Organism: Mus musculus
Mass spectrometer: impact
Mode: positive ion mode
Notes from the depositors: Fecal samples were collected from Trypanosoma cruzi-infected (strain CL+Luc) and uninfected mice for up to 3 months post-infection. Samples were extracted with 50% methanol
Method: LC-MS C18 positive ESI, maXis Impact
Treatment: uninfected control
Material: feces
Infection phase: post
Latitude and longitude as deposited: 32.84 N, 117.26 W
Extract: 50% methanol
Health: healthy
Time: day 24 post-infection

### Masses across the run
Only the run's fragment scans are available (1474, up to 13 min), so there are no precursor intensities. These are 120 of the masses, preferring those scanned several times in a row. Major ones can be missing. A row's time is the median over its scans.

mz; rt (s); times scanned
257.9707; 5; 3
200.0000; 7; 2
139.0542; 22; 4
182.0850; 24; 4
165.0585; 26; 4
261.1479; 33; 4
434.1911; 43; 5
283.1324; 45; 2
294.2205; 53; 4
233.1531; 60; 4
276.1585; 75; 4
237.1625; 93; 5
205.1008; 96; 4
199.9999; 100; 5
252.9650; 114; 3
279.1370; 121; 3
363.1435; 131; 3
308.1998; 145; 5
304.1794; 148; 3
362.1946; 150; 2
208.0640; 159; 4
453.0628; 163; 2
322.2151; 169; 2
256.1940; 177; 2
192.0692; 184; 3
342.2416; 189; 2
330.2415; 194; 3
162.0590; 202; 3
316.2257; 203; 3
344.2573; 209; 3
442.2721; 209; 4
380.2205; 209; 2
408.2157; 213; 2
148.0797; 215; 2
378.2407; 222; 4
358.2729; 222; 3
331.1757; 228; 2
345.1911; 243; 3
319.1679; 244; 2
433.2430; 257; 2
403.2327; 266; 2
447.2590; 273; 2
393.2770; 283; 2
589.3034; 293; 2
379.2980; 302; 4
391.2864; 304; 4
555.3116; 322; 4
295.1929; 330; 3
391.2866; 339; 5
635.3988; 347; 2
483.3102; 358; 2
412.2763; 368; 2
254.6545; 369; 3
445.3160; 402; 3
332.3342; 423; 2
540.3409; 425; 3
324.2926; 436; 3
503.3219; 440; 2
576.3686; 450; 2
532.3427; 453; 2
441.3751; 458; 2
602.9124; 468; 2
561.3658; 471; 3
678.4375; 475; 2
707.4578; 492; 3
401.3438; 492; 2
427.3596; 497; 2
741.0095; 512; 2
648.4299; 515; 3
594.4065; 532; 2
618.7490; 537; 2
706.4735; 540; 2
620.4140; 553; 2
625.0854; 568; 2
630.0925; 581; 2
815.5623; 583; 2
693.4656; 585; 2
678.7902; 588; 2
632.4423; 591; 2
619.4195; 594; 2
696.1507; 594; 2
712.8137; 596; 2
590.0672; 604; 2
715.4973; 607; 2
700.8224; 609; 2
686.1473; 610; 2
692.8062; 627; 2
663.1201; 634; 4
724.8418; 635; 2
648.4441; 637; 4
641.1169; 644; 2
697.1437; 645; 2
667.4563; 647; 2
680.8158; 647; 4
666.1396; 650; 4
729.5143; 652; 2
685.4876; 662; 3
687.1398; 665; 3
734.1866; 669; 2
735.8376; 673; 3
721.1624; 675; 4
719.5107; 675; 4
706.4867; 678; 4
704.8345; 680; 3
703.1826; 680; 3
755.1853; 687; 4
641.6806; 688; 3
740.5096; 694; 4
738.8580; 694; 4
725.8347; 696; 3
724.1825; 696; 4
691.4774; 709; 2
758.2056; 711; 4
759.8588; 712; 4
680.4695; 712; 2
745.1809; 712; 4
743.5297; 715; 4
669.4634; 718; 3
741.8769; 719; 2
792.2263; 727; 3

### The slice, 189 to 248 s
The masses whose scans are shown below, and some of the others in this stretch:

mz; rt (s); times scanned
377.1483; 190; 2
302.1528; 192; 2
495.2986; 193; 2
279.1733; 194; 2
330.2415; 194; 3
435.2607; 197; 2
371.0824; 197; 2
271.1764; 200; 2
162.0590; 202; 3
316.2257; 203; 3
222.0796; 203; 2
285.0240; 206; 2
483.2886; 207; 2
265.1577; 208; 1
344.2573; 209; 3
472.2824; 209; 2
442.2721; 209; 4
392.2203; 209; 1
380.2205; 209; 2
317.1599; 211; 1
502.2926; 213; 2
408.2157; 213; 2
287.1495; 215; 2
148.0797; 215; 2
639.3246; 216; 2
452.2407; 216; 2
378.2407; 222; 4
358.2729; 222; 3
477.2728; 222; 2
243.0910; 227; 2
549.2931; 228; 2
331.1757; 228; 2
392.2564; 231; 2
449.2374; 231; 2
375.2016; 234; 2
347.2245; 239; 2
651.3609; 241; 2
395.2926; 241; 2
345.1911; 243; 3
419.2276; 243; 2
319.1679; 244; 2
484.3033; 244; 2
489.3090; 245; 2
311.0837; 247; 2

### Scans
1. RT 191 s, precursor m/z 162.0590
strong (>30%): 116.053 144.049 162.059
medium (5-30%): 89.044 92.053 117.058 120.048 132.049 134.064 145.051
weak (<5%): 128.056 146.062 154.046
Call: The ion is C6H12NO2S+. This scan alone may not settle the call. Confidence 0.90.
Annotated peaks:
162.059 precursor
144.049 C6H10NOS+ (loss of H2O)
134.064 C5H12NOS+ (loss of CO)
132.049 C5H10NOS+ (loss of CH2O)
120.048 C4H10NOS+ (loss of C2H2O)
116.053 C5H10NS+ (loss of CH2O2)
92.053 C3H10NS+ (loss of C3H2O2)

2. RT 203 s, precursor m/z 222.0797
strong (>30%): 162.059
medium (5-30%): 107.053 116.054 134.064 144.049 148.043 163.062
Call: Ion C8H16NO4S+, likely [M+H]+ of C8H15NO4S; structure open. Confidence 0.80.
Annotated peaks:
162.059 C6H12NO2S+ (loss of C2H4O2)
148.043 C5H10NO2S+ (loss of C3H6O2)
144.049 C6H10NOS+ (loss of C2H6O3)
134.064 C5H12NOS+ (loss of C3H4O3)
116.054 C5H10NS+
107.053 C4H11OS+

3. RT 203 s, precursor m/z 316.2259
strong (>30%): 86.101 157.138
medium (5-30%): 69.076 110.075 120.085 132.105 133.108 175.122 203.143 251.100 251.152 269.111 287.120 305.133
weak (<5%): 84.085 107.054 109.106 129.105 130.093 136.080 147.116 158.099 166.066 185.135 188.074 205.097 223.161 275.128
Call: Ion formula probably C15H30N3O4+. Much of the strong signal is not assigned to this ion.

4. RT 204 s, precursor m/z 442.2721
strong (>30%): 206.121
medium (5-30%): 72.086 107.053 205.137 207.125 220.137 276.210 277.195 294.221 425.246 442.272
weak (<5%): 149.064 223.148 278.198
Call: Ion formula probably C25H36N3O4+. This scan alone may not settle the call. Much of the strong signal is not assigned to this ion.

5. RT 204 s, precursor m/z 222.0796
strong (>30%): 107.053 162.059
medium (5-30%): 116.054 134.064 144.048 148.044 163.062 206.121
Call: Ion C8H16NO4S+, likely [M+H]+ of C8H15NO4S; structure open. Confidence 0.80.
Annotated peaks:
162.059 C6H12NO2S+ (loss of C2H4O2)
148.044 C5H10NO2S+ (loss of C3H6O2)
144.048 C6H10NOS+ (loss of C2H6O3)
134.064 C5H12NOS+ (loss of C3H4O3)
116.054 C5H10NS+
107.053 C4H11OS+

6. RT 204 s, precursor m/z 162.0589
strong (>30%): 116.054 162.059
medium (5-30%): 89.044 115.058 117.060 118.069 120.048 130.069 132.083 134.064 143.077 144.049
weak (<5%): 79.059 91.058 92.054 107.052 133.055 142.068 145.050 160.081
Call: The ion is C6H12NO2S+. Confidence 0.98.
Annotated peaks:
162.059 precursor
144.049 C6H10NOS+ (loss of H2O)
134.064 C5H12NOS+ (loss of CO)
120.048 C4H10NOS+ (loss of C2H2O)
118.069 C5H12NS+ (loss of CO2)
116.054 C5H10NS+ (loss of CH2O2)
91.058 C4H11S+ (loss of C2HNO2)
89.044 C4H9S+ (loss of C2H3NO2)

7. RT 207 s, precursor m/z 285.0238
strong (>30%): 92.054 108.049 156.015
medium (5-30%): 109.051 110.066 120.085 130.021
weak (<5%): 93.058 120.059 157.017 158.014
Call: Likely Sulfachloropyridazine, Nc1ccc(S(=O)(=O)Nc2ccc(Cl)nn2)cc1 (C10H9ClN4O2S, [M+H]+).

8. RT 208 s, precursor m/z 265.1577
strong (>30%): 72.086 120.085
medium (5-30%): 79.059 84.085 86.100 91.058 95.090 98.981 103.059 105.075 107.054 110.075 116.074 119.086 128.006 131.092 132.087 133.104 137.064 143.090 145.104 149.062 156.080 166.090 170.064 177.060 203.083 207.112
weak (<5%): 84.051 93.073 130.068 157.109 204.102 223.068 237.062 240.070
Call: The ion is C14H21N2O3+. Much of the strong signal is not assigned to this ion.

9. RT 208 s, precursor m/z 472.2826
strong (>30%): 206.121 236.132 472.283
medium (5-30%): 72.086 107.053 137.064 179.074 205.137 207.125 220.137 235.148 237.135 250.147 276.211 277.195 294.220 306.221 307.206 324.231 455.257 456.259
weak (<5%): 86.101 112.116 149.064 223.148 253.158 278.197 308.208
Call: Ion C26H38N3O5+, likely [M+H]+ of C26H37N3O5; structure open. Confidence 0.93.
Annotated peaks:
472.283 precursor
455.257 C26H35N2O5+ (loss of NH3)
294.220 C16H28N3O2+
250.147 C14H20NO3+
Possible structures for C26H37N3O5 [M+H]+ (probability):
COc1cc(CCC(=O)NCCCN(CCCCN)C(=O)CCc2ccc(O)cc2)ccc1O (in silico): 0.12
COc1cc(CCC(=O)N(CCCCN)CCCNC(=O)CCc2ccc(O)cc2)ccc1O (in silico): 0.05
not listed: 0.83

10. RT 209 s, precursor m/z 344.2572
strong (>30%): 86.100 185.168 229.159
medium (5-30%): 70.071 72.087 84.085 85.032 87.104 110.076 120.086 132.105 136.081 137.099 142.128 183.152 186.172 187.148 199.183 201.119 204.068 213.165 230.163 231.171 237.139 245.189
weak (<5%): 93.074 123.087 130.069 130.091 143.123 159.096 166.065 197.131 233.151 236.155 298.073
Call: Ion C17H34N3O4+, likely [M+H]+ of C17H33N3O4; structure open. Much of the strong signal is not assigned to this ion.

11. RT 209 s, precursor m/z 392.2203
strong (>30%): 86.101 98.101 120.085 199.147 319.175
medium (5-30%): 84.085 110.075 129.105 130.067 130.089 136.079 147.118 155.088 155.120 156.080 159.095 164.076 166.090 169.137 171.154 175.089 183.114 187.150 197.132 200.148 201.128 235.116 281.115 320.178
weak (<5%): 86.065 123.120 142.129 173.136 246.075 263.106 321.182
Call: No confident formula. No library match.

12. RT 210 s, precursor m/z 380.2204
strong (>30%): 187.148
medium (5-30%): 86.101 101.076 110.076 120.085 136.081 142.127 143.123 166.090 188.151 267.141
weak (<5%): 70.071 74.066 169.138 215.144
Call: Ion C19H30N3O5+, likely [M+H]+ of C19H29N3O5; structure open. Confidence 0.91.
Annotated peaks:
267.141 C18H19O2+
187.148 C14H19+
Possible structures for C19H29N3O5 [M+H]+ (probability):
Thr-Leu-Phe, CC(C)CC(NC(=O)C(N)C(C)O)C(=O)NC(Cc1ccccc1)C(=O)O: 0.12
Thr-Ile-Phe, CCC(C)C(NC(=O)C(N)C(C)O)C(=O)NC(Cc1ccccc1)C(=O)O: 0.11
not listed: 0.77

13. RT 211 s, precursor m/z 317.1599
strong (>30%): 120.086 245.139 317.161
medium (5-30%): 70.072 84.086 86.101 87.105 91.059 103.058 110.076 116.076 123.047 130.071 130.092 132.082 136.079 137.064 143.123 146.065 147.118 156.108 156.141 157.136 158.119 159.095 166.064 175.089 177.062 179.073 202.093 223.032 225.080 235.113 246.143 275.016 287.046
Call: No confident formula. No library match.

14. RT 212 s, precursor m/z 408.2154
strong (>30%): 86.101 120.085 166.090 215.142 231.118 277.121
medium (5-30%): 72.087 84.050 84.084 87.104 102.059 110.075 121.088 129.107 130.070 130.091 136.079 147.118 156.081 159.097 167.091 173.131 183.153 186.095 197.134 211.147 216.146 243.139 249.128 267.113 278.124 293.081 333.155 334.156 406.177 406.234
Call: Ion formula probably C20H30N3O6+. This scan alone may not settle the call. Much of the strong signal is not assigned to this ion.

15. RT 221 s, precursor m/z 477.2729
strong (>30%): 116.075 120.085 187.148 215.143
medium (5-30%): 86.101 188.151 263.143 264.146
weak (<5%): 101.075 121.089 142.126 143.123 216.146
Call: Ion C24H37N4O6+, likely [M+H]+ of C24H36N4O6; structure open. Confidence 0.99. Class: Polypeptides.
Annotated peaks:
263.143 C14H19N2O3+
187.148 C14H19+
Possible structures for C24H36N4O6 [M+H]+ (probability):
CCC(C)C(NC(=O)C(N)C(C)O)C(=O)NC(Cc1ccccc1)C(=O)N1CCCC1C(=O)O (in silico): 0.13
CC(C)CC(NC(=O)C(N)C(C)O)C(=O)NC(Cc1ccccc1)C(=O)N1CCCC1C(=O)O (in silico): 0.08
not listed: 0.79

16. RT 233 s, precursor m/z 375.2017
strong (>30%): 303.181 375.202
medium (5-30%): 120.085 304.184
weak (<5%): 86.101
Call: Ion C16H32NaO8+, likely [M+Na]+ of C16H32O8; structure open. Confidence 0.95. Class: Carboxylic acids and derivatives.
Possible structures for C16H32O8 [M+Na]+ (probability):
CCCOCCOCCOCCOCCOCCOCCC(=O)O: 0.10
CC(C)OCCOCCOCCOCCOCCOCCC(=O)O: 0.08
not listed: 0.82

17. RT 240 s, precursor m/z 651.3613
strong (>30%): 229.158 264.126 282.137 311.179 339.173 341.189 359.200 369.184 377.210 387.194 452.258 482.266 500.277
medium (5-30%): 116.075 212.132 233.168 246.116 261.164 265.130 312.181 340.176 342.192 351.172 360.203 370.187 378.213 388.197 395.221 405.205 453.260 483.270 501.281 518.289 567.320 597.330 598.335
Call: Ion C32H51N4O10+, likely [M+H]+ of C32H50N4O10; structure open. Confidence 0.94.
Annotated peaks:
597.330 C32H45N4O7+ (loss of 3 H2O)
518.289 C27H40N3O7+
500.277 C27H38N3O6+
405.205 C21H29N2O6+
387.194 C21H27N2O5+
377.210 C20H29N2O5+
369.184 C21H25N2O4+
359.200 C20H27N2O4+
351.172 C21H23N2O3+
341.189 C20H25N2O3+
339.173 C20H23N2O3+
282.137 C14H20NO5+
264.126 C14H18NO4+
233.168 C14H21N2O+
Possible structures for C32H50N4O10 [M+H]+ (probability):
CC(C)CC(NC(=O)C(Cc1ccccc1)NCC(=O)C(O)C(O)C(O)CO)C(=O)NC(CC(C)C)C(=O)N1CCCC1C(=O)O (in silico): 0.18
not listed: 0.82

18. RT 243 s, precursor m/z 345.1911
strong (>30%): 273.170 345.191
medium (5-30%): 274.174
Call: Ion C15H30NaO7+, likely [M+Na]+ of C15H30O7; structure open. Confidence 0.98.
Possible structures for C15H30O7 [M+Na]+ (probability):
CC(O)COC(C)COC(C)COC(C)COCCC(=O)O: 0.22
CC(O)COC(C)COC(C)COC(C)COC(C)C(=O)O (in silico): 0.12
CCCCOCCOCCOCCOCCOCCC(=O)O: 0.07
not listed: 0.59

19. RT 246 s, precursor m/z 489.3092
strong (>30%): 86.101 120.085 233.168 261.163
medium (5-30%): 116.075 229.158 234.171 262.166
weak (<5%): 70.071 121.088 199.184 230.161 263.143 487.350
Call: Ion C26H41N4O5+, likely [M+H]+ of C26H40N4O5; structure open. Confidence 1.00.
Annotated peaks:
233.168 C14H21N2O+

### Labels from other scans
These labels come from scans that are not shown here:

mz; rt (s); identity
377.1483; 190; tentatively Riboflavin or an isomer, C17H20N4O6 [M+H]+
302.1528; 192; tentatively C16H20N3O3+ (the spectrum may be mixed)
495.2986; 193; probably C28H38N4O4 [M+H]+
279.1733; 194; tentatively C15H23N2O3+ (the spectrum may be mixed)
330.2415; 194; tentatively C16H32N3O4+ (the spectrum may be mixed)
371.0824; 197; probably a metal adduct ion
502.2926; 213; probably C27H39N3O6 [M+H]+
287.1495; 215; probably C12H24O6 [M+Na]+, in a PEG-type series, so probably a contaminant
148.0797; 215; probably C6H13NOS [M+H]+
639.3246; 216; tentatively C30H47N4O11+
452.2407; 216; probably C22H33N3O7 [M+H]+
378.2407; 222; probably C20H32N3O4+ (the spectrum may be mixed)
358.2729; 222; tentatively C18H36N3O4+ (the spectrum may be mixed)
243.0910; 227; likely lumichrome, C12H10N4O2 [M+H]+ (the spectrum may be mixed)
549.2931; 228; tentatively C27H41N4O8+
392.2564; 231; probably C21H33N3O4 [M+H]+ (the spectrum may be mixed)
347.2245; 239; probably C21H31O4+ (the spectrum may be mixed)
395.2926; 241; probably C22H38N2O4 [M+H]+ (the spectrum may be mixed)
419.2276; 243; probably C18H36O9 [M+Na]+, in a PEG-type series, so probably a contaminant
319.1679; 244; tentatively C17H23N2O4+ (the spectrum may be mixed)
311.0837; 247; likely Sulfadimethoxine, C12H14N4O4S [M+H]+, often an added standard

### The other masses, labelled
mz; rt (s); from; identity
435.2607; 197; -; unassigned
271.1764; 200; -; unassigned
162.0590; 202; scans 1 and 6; probably C6H12NO2S+
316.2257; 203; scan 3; tentatively C15H30N3O4+ (the spectrum may be mixed)
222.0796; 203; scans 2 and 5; probably C8H15NO4S [M+H]+
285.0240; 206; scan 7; likely Sulfachloropyridazine, C10H9ClN4O2S [M+H]+, often an added standard
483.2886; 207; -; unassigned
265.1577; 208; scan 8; probably C14H21N2O3+ (the spectrum may be mixed)
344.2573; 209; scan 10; probably C17H33N3O4 [M+H]+ (the spectrum may be mixed)
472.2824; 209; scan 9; probably C26H37N3O5 [M+H]+
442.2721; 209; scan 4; tentatively C25H36N3O4+ (the spectrum may be mixed)
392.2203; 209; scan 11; unassigned
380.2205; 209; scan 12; probably C19H29N3O5 [M+H]+
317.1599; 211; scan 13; unassigned
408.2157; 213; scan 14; tentatively C20H30N3O6+ (the spectrum may be mixed)
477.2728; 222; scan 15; probably C24H36N4O6 [M+H]+
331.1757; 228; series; likely an ethoxylated polymer, in a series 44.026 Da apart in neutral mass
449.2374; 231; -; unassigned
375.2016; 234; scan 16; probably C16H32O8 [M+Na]+, in a PEG-type series, so probably a contaminant
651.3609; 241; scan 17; probably C32H50N4O10 [M+H]+
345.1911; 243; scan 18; probably C15H30O7 [M+Na]+
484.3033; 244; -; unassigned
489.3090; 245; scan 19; probably C26H40N4O5 [M+H]+